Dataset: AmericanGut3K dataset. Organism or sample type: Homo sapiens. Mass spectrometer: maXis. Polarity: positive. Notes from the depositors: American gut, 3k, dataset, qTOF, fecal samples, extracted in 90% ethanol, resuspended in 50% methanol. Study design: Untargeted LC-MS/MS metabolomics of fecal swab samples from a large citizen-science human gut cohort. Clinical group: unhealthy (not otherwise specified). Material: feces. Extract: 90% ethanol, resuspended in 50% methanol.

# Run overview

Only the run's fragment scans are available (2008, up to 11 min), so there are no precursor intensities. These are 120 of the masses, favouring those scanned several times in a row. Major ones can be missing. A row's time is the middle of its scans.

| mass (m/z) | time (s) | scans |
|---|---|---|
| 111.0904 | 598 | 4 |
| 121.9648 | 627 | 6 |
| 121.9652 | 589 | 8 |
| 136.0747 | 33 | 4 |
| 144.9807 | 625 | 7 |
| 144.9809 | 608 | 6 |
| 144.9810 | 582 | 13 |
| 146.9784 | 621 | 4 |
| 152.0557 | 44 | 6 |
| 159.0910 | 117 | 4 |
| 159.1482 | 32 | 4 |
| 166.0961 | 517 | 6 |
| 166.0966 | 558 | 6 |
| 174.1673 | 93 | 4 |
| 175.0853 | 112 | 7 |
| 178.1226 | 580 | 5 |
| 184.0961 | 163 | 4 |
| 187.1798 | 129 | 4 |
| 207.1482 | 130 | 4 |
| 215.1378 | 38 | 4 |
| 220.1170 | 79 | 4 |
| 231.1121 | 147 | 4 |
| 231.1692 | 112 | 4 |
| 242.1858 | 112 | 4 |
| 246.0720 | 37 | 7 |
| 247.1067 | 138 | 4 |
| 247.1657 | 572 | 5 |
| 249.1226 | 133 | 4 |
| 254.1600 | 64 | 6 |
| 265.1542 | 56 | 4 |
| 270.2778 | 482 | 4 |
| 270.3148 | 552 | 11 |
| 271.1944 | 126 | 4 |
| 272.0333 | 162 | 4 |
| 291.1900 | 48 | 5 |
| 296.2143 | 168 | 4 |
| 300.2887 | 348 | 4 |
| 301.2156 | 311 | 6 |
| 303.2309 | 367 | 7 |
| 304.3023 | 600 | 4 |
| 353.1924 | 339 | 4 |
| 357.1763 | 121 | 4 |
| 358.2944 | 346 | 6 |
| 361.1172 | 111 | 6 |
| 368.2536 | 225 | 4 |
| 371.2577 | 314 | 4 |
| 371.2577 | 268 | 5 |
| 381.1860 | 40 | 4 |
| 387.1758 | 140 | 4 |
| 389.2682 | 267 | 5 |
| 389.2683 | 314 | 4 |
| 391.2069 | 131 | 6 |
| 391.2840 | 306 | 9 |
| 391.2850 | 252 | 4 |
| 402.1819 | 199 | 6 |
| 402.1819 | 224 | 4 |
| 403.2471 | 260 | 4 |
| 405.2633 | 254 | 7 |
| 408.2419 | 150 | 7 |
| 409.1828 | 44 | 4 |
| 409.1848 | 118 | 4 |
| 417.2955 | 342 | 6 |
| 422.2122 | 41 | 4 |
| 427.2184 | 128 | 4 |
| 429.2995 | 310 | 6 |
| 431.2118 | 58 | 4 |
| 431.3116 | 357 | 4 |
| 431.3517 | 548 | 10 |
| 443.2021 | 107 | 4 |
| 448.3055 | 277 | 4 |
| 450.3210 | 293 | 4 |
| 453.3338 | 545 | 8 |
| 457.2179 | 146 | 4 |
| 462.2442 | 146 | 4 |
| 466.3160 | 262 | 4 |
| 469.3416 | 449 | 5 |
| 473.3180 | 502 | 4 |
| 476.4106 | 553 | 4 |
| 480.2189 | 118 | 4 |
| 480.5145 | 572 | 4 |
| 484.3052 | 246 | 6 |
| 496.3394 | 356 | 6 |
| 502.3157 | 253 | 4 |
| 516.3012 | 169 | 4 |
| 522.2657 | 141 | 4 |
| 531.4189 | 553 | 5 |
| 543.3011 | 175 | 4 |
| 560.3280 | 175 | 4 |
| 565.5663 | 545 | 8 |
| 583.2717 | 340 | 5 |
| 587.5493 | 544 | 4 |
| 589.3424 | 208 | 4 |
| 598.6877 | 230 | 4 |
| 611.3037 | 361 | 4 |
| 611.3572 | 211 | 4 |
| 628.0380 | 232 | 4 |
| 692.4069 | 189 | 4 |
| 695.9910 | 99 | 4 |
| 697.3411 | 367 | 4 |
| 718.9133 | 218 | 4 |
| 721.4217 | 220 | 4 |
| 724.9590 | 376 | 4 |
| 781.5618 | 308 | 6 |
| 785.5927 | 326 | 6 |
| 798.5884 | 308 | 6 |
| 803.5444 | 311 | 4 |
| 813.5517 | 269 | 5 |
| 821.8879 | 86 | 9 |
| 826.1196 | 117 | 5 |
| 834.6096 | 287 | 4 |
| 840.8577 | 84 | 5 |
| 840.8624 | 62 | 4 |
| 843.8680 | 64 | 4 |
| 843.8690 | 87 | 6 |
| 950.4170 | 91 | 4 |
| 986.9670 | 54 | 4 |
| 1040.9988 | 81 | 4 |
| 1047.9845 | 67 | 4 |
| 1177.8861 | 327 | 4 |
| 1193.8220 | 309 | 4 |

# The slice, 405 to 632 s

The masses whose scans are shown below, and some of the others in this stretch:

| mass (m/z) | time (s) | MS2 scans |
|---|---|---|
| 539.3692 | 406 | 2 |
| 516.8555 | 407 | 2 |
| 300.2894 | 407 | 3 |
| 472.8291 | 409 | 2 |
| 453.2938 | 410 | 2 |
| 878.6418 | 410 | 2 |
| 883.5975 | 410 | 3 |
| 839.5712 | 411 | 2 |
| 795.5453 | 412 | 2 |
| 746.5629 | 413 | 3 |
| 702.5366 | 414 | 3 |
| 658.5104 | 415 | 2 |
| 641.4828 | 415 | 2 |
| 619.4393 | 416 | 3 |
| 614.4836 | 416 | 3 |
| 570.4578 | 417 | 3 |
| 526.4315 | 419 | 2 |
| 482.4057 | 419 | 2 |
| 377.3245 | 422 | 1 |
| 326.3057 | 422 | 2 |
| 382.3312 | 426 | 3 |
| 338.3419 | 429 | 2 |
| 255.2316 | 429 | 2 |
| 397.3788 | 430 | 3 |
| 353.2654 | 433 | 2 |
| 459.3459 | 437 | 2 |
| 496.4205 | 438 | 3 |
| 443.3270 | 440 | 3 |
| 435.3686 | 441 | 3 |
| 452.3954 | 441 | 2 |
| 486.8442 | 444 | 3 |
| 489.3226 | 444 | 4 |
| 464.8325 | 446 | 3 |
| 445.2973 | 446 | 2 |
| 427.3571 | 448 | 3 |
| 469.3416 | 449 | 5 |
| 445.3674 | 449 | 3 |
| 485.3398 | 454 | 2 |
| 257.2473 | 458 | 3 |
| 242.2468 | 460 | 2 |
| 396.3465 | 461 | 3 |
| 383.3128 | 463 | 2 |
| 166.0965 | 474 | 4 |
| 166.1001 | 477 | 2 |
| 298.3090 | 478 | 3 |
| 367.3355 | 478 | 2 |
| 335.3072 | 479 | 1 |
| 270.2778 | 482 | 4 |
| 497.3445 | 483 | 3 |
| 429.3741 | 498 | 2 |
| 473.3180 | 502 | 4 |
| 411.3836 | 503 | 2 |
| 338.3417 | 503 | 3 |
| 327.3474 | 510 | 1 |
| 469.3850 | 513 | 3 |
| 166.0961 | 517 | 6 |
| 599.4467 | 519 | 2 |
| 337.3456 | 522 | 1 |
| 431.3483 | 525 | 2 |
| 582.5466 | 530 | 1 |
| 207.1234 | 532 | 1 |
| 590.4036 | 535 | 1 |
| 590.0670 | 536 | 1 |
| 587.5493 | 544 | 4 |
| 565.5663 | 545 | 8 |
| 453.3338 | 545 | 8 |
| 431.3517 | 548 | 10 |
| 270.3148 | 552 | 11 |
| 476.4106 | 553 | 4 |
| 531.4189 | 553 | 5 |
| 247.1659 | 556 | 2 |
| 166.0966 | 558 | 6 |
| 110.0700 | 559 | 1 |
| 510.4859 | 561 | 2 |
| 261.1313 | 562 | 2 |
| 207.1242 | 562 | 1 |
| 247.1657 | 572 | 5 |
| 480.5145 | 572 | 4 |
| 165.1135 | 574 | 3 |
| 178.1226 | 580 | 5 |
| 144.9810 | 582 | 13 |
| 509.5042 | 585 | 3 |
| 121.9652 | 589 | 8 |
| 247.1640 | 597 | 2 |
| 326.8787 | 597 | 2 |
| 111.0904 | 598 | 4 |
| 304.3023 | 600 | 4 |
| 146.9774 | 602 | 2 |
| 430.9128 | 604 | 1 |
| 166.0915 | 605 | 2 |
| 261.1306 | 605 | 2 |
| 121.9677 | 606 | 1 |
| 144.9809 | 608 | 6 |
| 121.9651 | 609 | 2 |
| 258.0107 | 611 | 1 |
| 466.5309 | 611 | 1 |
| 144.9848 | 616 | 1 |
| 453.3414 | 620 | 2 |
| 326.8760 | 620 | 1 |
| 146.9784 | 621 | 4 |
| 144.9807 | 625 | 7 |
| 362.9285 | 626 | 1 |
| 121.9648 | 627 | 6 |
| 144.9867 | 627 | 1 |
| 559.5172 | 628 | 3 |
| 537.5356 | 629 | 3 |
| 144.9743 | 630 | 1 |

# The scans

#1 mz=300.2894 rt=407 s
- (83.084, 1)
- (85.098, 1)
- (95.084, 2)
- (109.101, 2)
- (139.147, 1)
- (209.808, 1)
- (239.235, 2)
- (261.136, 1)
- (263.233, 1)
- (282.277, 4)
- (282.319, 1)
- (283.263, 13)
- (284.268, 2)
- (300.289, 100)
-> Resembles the [M+H]+ spectrum of Arachidoyl Ethanolamide (CCCCCCCCCCCCCCCCCCCC(=O)NCCO, m/z 356.3523); the precursor differs by -C4H8. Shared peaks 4, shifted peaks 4. Likely C18H37NO2, observed as [M+H]+. The link is tentative.
Peak assignments:
83.084 = C6H11+
95.084 = C7H11+
109.101 = C8H13+
239.235 = C16H31O+ (loss of C2H7NO)
282.277 = C18H36NO+ (loss of H2O)
283.263 = C18H35O2+ (loss of NH3)
300.289 = precursor

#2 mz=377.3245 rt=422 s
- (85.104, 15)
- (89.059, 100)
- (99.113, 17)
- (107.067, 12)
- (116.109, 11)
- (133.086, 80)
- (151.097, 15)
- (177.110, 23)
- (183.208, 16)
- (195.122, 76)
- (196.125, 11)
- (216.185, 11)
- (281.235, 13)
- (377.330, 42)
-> C21H45O5+; most likely C21H44O5 as [M+H]+. No structure assigned. Estimated probability 0.95. Class: Organooxygen compounds.
Peak assignments:
151.097 = C6H15O4+
183.208 = C13H27+ (loss of C8H18O5)
195.122 = C8H19O5+ (loss of C13H26)
Candidates for C21H44O5 [M+H]+, with the chance of each:
2-[2-[2-(2-tridecoxyethoxy)ethoxy]ethoxy]ethanol, CCCCCCCCCCCCCOCCOCCOCCOCCO 43%
2-[2-[2-[2-(11-methyldodecoxy)ethoxy]ethoxy]ethoxy]ethanol, CC(C)CCCCCCCCCCOCCOCCOCCOCCO 5%
none of these 52%

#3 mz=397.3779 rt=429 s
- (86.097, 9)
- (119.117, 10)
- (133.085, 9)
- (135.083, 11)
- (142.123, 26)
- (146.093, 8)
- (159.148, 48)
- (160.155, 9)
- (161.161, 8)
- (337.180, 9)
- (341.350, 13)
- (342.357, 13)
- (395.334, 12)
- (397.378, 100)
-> Best ion formula, uncertain: C24H49N2O2+. This scan alone may not settle the call. Estimated probability 0.82.
Peak assignments:
86.097 = C5H12N+
119.117 = C5H15N2O+
142.123 = C8H16NO+
159.148 = C8H19N2O+
341.350 = C21H45N2O+ (loss of C3H4O)
397.378 = precursor
Candidates for C24H48N2O2 [M+H]+, with the chance of each:
N-[4-(butylamino)-4-oxobutyl]hexadecanamide, CCCCCCCCCCCCCCCC(=O)NCCCC(=O)NCCCC 10%
N-(8-amino-8-oxooctyl)hexadecanamide, CCCCCCCCCCCCCCCC(=O)NCCCCCCCC(N)=O 8%
none of these 82%

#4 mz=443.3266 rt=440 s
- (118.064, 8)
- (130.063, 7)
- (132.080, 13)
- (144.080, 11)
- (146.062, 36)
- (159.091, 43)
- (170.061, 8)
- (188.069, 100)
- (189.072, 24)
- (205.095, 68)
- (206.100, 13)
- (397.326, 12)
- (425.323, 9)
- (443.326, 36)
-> Tentative: C16:0 N-Acyl Tryptophan (C27H42N2O3, [M+H]+), CCCCCCCCCCCCCCCC(=O)NC(Cc1c[nH]c2ccccc12)C(=O)O, or a close isomer. Chain, branch and double-bond positions are not determined. Class: Carboxylic acids and derivatives.
Peak assignments:
118.064 = C8H8N+
130.063 = C9H8N+
132.080 = C9H10N+
144.080 = C10H10N+
159.091 = C10H11N2+
188.069 = C11H10NO2+
205.095 = C11H13N2O2+

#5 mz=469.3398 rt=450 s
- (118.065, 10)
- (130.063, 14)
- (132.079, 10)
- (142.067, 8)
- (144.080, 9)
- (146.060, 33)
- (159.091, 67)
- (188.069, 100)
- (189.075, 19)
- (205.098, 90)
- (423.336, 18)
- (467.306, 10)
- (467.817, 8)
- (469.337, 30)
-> C29H45N2O3+; most likely C29H44N2O3 as [M+H]+. No structure assigned. Estimated probability 0.95. Class: Carboxylic acids and derivatives.
Peak assignments:
118.065 = C8H8N+
130.063 = C9H8N+
132.079 = C9H10N+
144.080 = C10H10N+
146.060 = C9H8NO+
159.091 = C10H11N2+
188.069 = C11H10NO2+
423.336 = C28H43N2O+ (loss of CH2O2)
469.337 = precursor

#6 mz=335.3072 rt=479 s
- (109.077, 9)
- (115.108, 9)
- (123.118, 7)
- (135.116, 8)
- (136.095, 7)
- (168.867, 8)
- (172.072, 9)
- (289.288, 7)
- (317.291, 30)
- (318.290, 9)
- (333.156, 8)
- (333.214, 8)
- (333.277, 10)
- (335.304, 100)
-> Fragments with one fitting formula: 109.077 C6H9N2+. Formula: undetermined. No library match.

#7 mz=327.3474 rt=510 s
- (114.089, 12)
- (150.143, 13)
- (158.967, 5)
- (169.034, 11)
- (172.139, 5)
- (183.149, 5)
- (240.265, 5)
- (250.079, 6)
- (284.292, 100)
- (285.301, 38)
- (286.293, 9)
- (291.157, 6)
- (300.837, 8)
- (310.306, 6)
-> Best ion formula, uncertain: C21H44NO+. What was isolated is the M+1 isotope of that ion. Estimated probability 0.78.

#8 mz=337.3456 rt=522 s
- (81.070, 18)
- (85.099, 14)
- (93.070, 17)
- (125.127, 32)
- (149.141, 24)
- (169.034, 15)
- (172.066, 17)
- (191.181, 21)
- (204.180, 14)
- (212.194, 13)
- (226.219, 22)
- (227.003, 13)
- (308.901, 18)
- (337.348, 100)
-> Best ion formula, uncertain: C23H45O+. This scan alone may not settle the call. Much of the strong signal is not assigned to this ion.

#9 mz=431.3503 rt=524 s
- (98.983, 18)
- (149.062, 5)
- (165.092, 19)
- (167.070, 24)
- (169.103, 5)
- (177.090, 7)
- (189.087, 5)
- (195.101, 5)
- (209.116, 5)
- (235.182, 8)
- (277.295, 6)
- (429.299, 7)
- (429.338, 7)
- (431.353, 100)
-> Best ion formula, uncertain: C28H47O3+.

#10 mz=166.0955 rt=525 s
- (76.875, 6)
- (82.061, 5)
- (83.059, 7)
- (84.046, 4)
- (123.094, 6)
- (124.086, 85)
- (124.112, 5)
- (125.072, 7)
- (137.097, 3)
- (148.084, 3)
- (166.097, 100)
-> C8H12N3O+; most likely C8H11N3O as [M+H]+. No structure assigned. This scan alone may not settle the call. Estimated probability 0.72.
Peak assignments:
83.059 = C4H7N2+ (loss of C4H5NO)
124.086 = C6H10N3+ (loss of C2H2O)
166.097 = precursor

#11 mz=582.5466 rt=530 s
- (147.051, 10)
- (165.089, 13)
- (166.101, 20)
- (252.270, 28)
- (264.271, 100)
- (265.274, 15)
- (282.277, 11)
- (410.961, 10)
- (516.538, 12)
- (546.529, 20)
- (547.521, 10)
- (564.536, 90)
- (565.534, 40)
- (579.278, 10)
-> Ion formula C36H72NO4+; adduct and structure open. This scan alone may not settle the call.

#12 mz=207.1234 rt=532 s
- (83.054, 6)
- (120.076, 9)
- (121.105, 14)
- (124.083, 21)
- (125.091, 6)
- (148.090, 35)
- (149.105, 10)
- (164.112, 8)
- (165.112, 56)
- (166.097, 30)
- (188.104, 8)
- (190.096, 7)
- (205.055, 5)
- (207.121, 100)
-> Ion formula C10H15N4O+; adduct and structure open. This scan alone may not settle the call. Estimated probability 0.98.
Peak assignments:
149.105 = C9H13N2+ (loss of CH2N2O)
165.112 = C8H13N4+ (loss of C2H2O)
166.097 = C8H12N3O+ (loss of C2H3N)
190.096 = C10H12N3O+ (loss of NH3)
207.121 = precursor

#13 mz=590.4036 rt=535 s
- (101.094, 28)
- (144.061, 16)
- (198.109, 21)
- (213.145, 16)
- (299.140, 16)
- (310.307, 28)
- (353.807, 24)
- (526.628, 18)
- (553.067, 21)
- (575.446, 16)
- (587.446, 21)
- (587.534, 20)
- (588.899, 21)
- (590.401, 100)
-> Best ion formula, uncertain: C32H57NNaO7+. Another ion of the same compound would help confirm this.

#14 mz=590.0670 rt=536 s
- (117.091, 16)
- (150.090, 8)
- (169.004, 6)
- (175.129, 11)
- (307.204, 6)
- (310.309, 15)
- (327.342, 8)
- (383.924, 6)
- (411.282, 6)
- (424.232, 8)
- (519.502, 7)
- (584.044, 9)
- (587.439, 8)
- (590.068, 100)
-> Likely inorganic or metal-containing ion. This scan alone may not settle the call. Estimated probability 0.70.

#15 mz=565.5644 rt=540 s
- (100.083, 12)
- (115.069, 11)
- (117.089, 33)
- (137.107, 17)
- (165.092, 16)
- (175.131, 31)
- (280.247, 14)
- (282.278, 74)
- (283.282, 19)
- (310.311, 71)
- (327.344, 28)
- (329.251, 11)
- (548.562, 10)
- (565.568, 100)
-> [M+H]+ of C36H72N2O2; probably N-[2-(hexadecanoylamino)ethyl]octadecanamide, CCCCCCCCCCCCCCCCCC(=O)NCCNC(=O)CCCCCCCCCCCCCCC or a near isomer. Estimated probability 0.72. Class: Fatty Acyls. This scan alone may not settle the call.
Peak assignments:
117.089 = C6H13O2+
137.107 = C8H13N2+
282.278 = C18H36NO+
310.311 = C20H40NO+
565.568 = precursor

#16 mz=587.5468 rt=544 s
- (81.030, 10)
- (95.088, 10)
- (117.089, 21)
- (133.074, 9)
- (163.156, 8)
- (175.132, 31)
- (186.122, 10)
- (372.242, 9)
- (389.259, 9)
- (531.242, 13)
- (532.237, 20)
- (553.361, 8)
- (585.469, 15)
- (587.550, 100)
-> Appears at about the same time as scan 15, and together they fit one molecule, C36H72N2O2, as [M+H]+ there and [M+Na]+ here. So this ion is probably C36H72N2NaO2+.

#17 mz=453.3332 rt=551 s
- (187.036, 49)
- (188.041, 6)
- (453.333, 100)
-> Best ion formula, uncertain: C28H46NaO3+. Estimated probability 0.58.
Candidates for C28H46O3 [M+Na]+, with the chance of each:
Cc1c(O)cc2c(c1C=O)OC(C)(CCCC(C)CCCC(C)CCCC(C)C)CC2 11%
Cc1cc(O)c(C=O)c2c1OC(C)(CCCC(C)CCCC(C)CCCC(C)C)CC2 10%
CC(=O)c1c(O)ccc2c1OC(C)(CCCC(C)CCCC(C)CCCC(C)C)CC2 6%
CC(=O)c1cc2c(cc1O)OC(C)(CCCC(C)CCCC(C)CCCC(C)C)CC2 4%
none of these 69%

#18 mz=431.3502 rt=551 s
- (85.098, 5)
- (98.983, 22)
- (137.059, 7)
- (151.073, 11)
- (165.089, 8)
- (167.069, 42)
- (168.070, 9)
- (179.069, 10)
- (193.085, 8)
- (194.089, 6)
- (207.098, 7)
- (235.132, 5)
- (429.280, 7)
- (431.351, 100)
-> Best ion formula, uncertain: C28H47O3+. Estimated probability 0.56.
Peak assignments:
137.059 = C8H9O2+
151.073 = C9H11O2+
165.089 = C10H13O2+
167.069 = C9H11O3+
179.069 = C10H11O3+
193.085 = C11H13O3+
235.132 = C14H19O3+ (loss of C14H28)
431.351 = precursor

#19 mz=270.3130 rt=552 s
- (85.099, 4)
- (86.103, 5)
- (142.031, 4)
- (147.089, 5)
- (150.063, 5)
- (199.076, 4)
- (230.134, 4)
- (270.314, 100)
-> Ion formula C18H40N+; adduct and structure open. This scan alone may not settle the call.

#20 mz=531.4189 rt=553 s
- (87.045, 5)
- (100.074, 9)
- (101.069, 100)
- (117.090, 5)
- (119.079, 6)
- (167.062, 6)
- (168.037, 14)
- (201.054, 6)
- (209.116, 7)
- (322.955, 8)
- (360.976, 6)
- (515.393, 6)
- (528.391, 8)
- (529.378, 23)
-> Fragments with one fitting formula: 119.079 C4H11N2O2+, 101.069 C4H9N2O+, 87.045 C4H7O2+. Formula: undetermined. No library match.

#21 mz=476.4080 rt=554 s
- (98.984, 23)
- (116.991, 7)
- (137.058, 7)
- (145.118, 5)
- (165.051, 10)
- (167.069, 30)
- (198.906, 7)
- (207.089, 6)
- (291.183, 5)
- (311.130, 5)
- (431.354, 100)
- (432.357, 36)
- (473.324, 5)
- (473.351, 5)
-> Best ion formula, uncertain: C30H54NO3+. This scan alone may not settle the call. Estimated probability 0.80.
Peak assignments:
137.058 = C8H9O2+
167.069 = C9H11O3+
431.354 = C28H47O3+ (loss of C2H7N)

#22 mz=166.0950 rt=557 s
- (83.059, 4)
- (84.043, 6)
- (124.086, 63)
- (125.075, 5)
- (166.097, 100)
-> C8H12N3O+; most likely C8H11N3O as [M+H]+. No structure assigned. Estimated probability 0.90.
Peak assignments:
83.059 = C4H7N2+ (loss of C4H5NO)
84.043 = C4H6NO+ (loss of C4H6N2)
124.086 = C6H10N3+ (loss of C2H2O)
166.097 = precursor
Candidates for C8H11N3O [M+H]+, with the chance of each:
CC(=O)Nc1ccc(C)c(N)n1 (in silico) 8%
CC(=O)Nc1cc(C)cc(N)n1 (in silico) 4%
CC(=O)Nc1nc(N)ccc1C (in silico) 3%
none of these 85%

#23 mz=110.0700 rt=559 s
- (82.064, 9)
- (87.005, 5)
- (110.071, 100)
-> C5H8N3+; most likely C5H7N3 as [M+H]+. No structure assigned.

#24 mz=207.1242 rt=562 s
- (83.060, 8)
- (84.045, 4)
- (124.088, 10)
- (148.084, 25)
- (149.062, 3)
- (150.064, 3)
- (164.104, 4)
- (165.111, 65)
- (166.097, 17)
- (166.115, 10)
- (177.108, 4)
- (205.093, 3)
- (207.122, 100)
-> C10H15N4O+; most likely C10H14N4O as [M+H]+. No structure assigned. Estimated probability 0.80.
Peak assignments:
83.060 = C4H7N2+ (loss of C6H8N2O)
84.045 = C4H6NO+ (loss of C6H9N3)
148.084 = C8H10N3+ (loss of C2H5NO)
150.064 = C7H8N3O+ (loss of C3H7N)
165.111 = C8H13N4+ (loss of C2H2O)
166.097 = C8H12N3O+ (loss of C2H3N)
207.122 = precursor

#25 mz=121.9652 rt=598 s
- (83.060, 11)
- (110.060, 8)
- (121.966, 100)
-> Likely inorganic or metal-containing ion. This scan alone may not settle the call. Estimated probability 0.72.

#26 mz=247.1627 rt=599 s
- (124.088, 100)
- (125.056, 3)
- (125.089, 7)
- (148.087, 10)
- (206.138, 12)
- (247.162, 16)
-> Best ion formula, uncertain: C11H23N2O4+. This scan alone may not settle the call. Estimated probability 0.63.
Peak assignments:
206.138 = C9H20NO4+ (loss of C2H3N)
247.162 = precursor

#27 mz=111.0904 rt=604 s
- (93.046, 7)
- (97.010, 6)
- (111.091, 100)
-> Ion formula C6H11N2+; adduct and structure open. This scan alone may not settle the call.

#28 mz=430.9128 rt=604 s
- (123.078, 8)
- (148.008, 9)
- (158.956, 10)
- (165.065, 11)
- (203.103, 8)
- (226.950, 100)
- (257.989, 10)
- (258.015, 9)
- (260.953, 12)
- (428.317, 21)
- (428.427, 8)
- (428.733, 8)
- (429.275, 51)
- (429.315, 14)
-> Likely salt cluster ion. This scan alone may not settle the call. Estimated probability 0.66.

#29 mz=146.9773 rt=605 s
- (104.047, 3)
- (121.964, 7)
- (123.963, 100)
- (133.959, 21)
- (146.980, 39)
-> Likely inorganic or metal-containing ion. Estimated probability 0.80.

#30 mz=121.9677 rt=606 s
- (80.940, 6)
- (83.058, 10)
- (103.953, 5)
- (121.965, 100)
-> Likely inorganic or metal-containing ion. Estimated probability 0.80.

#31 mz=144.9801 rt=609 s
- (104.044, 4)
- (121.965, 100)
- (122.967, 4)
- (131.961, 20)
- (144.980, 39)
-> Ion formula C2H7ClO3P+; adduct and structure open. This scan alone may not settle the call. Much of the strong signal is not assigned to this ion.

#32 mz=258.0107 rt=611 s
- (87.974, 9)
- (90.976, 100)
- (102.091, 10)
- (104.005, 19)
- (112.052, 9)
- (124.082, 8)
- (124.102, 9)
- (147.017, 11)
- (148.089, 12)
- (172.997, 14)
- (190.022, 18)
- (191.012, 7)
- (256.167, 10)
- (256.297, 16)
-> Likely inorganic or metal-containing ion. This scan alone may not settle the call. Estimated probability 0.78.

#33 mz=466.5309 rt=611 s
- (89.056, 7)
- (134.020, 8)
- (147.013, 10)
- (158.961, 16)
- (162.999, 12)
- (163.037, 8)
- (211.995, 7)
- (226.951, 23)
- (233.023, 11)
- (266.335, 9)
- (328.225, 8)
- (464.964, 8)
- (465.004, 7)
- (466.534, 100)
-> Best ion formula, uncertain: C32H68N+. This scan alone may not settle the call.

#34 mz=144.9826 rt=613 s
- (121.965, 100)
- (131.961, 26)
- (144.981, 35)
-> Ion formula C2H7ClO3P+; adduct and structure open. This scan alone may not settle the call. Much of the strong signal is not assigned to this ion.

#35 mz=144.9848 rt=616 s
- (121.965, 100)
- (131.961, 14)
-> Best ion formula, uncertain: C5H2N2NaS+. Much of the strong signal is not assigned to this ion.

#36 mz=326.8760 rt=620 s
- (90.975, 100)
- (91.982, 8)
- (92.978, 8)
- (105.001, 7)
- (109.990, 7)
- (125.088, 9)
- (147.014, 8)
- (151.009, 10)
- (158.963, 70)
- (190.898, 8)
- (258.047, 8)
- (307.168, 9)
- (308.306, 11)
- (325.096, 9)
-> Likely inorganic or metal-containing ion. This scan alone may not settle the call. Estimated probability 0.55.

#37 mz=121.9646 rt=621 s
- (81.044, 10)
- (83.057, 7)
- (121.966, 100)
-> Likely inorganic or metal-containing ion. This scan alone may not settle the call. Estimated probability 0.75.

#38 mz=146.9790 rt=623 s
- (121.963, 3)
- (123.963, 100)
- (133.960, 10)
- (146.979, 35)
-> Likely inorganic or metal-containing ion. Estimated probability 0.80.

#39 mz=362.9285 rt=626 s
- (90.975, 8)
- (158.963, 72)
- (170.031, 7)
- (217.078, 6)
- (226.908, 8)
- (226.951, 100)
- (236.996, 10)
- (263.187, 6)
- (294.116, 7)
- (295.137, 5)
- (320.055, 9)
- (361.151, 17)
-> Likely salt cluster ion. Estimated probability 0.80.

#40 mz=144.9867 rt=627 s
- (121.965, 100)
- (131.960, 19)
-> Likely inorganic or metal-containing ion. This scan alone may not settle the call. Estimated probability 0.67.

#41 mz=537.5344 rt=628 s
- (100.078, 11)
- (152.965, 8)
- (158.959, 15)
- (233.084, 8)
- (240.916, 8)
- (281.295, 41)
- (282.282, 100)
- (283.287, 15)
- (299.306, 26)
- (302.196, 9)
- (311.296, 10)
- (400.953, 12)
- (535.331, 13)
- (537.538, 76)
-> Ion formula C34H69N2O2+; adduct and structure open. This scan alone may not settle the call.

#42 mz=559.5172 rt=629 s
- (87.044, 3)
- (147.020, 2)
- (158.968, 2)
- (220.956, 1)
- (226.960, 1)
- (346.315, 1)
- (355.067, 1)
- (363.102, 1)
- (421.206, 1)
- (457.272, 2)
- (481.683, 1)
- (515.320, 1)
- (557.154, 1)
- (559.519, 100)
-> Best ion formula, uncertain: C34H68N2NaO2+. Another ion of the same compound would help confirm this.

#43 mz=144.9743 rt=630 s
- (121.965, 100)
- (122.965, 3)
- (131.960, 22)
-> Likely inorganic or metal-containing ion. This scan alone may not settle the call. Estimated probability 0.60.

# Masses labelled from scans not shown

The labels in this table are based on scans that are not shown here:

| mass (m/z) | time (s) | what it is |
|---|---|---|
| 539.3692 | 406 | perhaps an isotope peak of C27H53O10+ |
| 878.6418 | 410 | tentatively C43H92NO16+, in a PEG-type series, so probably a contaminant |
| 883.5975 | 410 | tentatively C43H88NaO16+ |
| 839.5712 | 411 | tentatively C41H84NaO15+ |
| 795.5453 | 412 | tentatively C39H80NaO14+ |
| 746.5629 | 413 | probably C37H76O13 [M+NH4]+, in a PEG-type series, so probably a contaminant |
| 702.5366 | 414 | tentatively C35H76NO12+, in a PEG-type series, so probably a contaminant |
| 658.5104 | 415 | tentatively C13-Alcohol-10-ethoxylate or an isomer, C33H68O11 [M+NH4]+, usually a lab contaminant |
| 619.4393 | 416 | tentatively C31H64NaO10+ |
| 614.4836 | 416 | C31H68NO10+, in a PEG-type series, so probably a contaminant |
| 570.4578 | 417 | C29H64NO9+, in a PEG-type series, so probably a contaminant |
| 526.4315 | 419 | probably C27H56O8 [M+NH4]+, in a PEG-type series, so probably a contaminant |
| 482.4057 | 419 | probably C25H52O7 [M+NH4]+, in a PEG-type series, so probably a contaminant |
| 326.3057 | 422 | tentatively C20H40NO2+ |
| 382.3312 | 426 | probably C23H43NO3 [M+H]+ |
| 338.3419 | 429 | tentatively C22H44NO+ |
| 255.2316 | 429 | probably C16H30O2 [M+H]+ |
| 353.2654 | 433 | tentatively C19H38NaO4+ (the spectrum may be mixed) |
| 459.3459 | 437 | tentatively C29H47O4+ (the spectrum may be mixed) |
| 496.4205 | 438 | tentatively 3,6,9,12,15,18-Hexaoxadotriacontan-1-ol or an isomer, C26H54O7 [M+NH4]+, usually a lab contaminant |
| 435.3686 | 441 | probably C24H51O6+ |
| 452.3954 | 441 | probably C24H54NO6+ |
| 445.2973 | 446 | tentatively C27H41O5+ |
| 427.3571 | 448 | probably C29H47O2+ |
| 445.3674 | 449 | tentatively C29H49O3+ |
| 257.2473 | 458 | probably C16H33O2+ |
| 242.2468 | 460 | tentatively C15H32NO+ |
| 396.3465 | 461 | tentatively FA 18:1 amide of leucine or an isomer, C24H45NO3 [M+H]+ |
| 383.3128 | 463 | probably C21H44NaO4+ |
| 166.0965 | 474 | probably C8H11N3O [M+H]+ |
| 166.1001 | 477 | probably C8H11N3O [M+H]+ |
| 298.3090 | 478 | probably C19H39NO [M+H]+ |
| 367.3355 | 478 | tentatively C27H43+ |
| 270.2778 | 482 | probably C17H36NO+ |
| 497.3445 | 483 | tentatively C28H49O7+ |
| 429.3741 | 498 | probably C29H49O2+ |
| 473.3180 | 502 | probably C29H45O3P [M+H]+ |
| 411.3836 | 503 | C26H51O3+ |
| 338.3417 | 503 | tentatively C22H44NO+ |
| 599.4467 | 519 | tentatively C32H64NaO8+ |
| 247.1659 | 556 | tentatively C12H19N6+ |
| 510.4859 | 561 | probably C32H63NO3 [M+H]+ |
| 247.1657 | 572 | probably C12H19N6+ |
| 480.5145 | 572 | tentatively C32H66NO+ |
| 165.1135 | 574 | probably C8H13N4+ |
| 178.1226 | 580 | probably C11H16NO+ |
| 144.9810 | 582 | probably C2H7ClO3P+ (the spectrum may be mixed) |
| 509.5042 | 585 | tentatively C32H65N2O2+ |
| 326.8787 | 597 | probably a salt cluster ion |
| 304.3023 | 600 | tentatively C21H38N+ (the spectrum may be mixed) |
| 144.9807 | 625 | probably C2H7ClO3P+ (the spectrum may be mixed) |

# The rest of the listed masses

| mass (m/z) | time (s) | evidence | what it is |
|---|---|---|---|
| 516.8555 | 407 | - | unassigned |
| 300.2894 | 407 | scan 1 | probably C18H37NO2 [M+H]+ |
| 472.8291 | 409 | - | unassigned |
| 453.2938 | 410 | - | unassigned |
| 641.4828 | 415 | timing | probably [M+H]+ of the molecule that gives 658.5104 (tentatively C13-Alcohol-10-ethoxylate or an isomer), usually a lab contaminant |
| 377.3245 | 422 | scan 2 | probably C21H44O5 [M+H]+ |
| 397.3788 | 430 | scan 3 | tentatively C24H49N2O2+ |
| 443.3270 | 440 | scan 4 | tentatively C16:0 N-Acyl Tryptophan or an isomer, C27H42N2O3 [M+H]+ |
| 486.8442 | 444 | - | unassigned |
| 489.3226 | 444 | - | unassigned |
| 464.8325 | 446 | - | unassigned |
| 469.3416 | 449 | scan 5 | probably C29H44N2O3 [M+H]+ |
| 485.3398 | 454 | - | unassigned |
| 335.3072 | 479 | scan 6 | unassigned |
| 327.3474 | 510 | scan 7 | perhaps an isotope peak of C21H44NO+ |
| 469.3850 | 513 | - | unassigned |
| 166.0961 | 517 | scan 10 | probably C8H11N3O [M+H]+ |
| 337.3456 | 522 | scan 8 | tentatively C23H45O+ (the spectrum may be mixed) |
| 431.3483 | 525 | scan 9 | tentatively C28H47O3+ |
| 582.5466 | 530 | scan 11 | probably C36H72NO4+ |
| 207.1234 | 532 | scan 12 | probably C10H15N4O+ |
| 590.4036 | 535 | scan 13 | tentatively C32H57NNaO7+ |
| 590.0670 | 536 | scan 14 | probably an inorganic or metal-containing ion |
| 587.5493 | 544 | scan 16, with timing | probably [M+Na]+ of the molecule that gives 565.5663 (likely N-[2-(hexadecanoylamino)ethyl]octadecanamide or an isomer), usually a lab contaminant |
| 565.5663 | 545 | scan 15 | likely N-[2-(hexadecanoylamino)ethyl]octadecanamide or an isomer, C36H72N2O2 [M+H]+, usually a lab contaminant |
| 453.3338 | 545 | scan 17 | tentatively C28H46NaO3+ |
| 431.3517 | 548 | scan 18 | tentatively C28H47O3+ |
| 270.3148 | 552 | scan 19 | probably C18H40N+ |
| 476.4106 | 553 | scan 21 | tentatively C30H54NO3+ |
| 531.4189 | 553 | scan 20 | unassigned |
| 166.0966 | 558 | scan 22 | probably C8H11N3O [M+H]+ |
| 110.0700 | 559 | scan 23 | probably C5H7N3 [M+H]+ |
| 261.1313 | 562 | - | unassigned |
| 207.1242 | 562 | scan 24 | probably C10H14N4O [M+H]+ |
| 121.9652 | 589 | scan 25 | probably an inorganic or metal-containing ion |
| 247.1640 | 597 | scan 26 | tentatively C11H23N2O4+ |
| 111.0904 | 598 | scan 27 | probably C6H11N2+ |
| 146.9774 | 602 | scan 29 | probably an inorganic or metal-containing ion |
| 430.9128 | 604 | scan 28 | probably a salt cluster ion |
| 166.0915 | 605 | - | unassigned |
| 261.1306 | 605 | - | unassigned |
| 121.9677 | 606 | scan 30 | probably an inorganic or metal-containing ion |
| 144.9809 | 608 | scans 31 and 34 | probably C2H7ClO3P+ (the spectrum may be mixed) |
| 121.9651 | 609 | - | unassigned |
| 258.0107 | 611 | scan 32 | probably an inorganic or metal-containing ion |
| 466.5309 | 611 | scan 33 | tentatively C32H68N+ |
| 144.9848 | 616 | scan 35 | tentatively C5H2N2NaS+ (the spectrum may be mixed) |
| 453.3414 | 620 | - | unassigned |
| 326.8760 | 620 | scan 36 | probably an inorganic or metal-containing ion |
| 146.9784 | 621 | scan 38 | probably an inorganic or metal-containing ion |
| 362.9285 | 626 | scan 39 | probably a salt cluster ion |
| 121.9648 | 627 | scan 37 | probably an inorganic or metal-containing ion |
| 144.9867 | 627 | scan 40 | probably an inorganic or metal-containing ion |
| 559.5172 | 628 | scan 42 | tentatively C34H68N2NaO2+ |
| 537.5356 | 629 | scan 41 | probably C34H69N2O2+ |
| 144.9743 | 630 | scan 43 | probably an inorganic or metal-containing ion |

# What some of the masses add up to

- At 415 s, 2 masses probably come from one molecule, tentatively C13-Alcohol-10-ethoxylate or an isomer (C33H68O11), usually a lab contaminant: 658.5104 [M+NH4]+ and 641.4828 [M+H]+.
- At 545 s, 2 masses probably come from one molecule, likely N-[2-(hexadecanoylamino)ethyl]octadecanamide or an isomer (C36H72N2O2), usually a lab contaminant: 565.5663 [M+H]+ and 587.5493 [M+Na]+.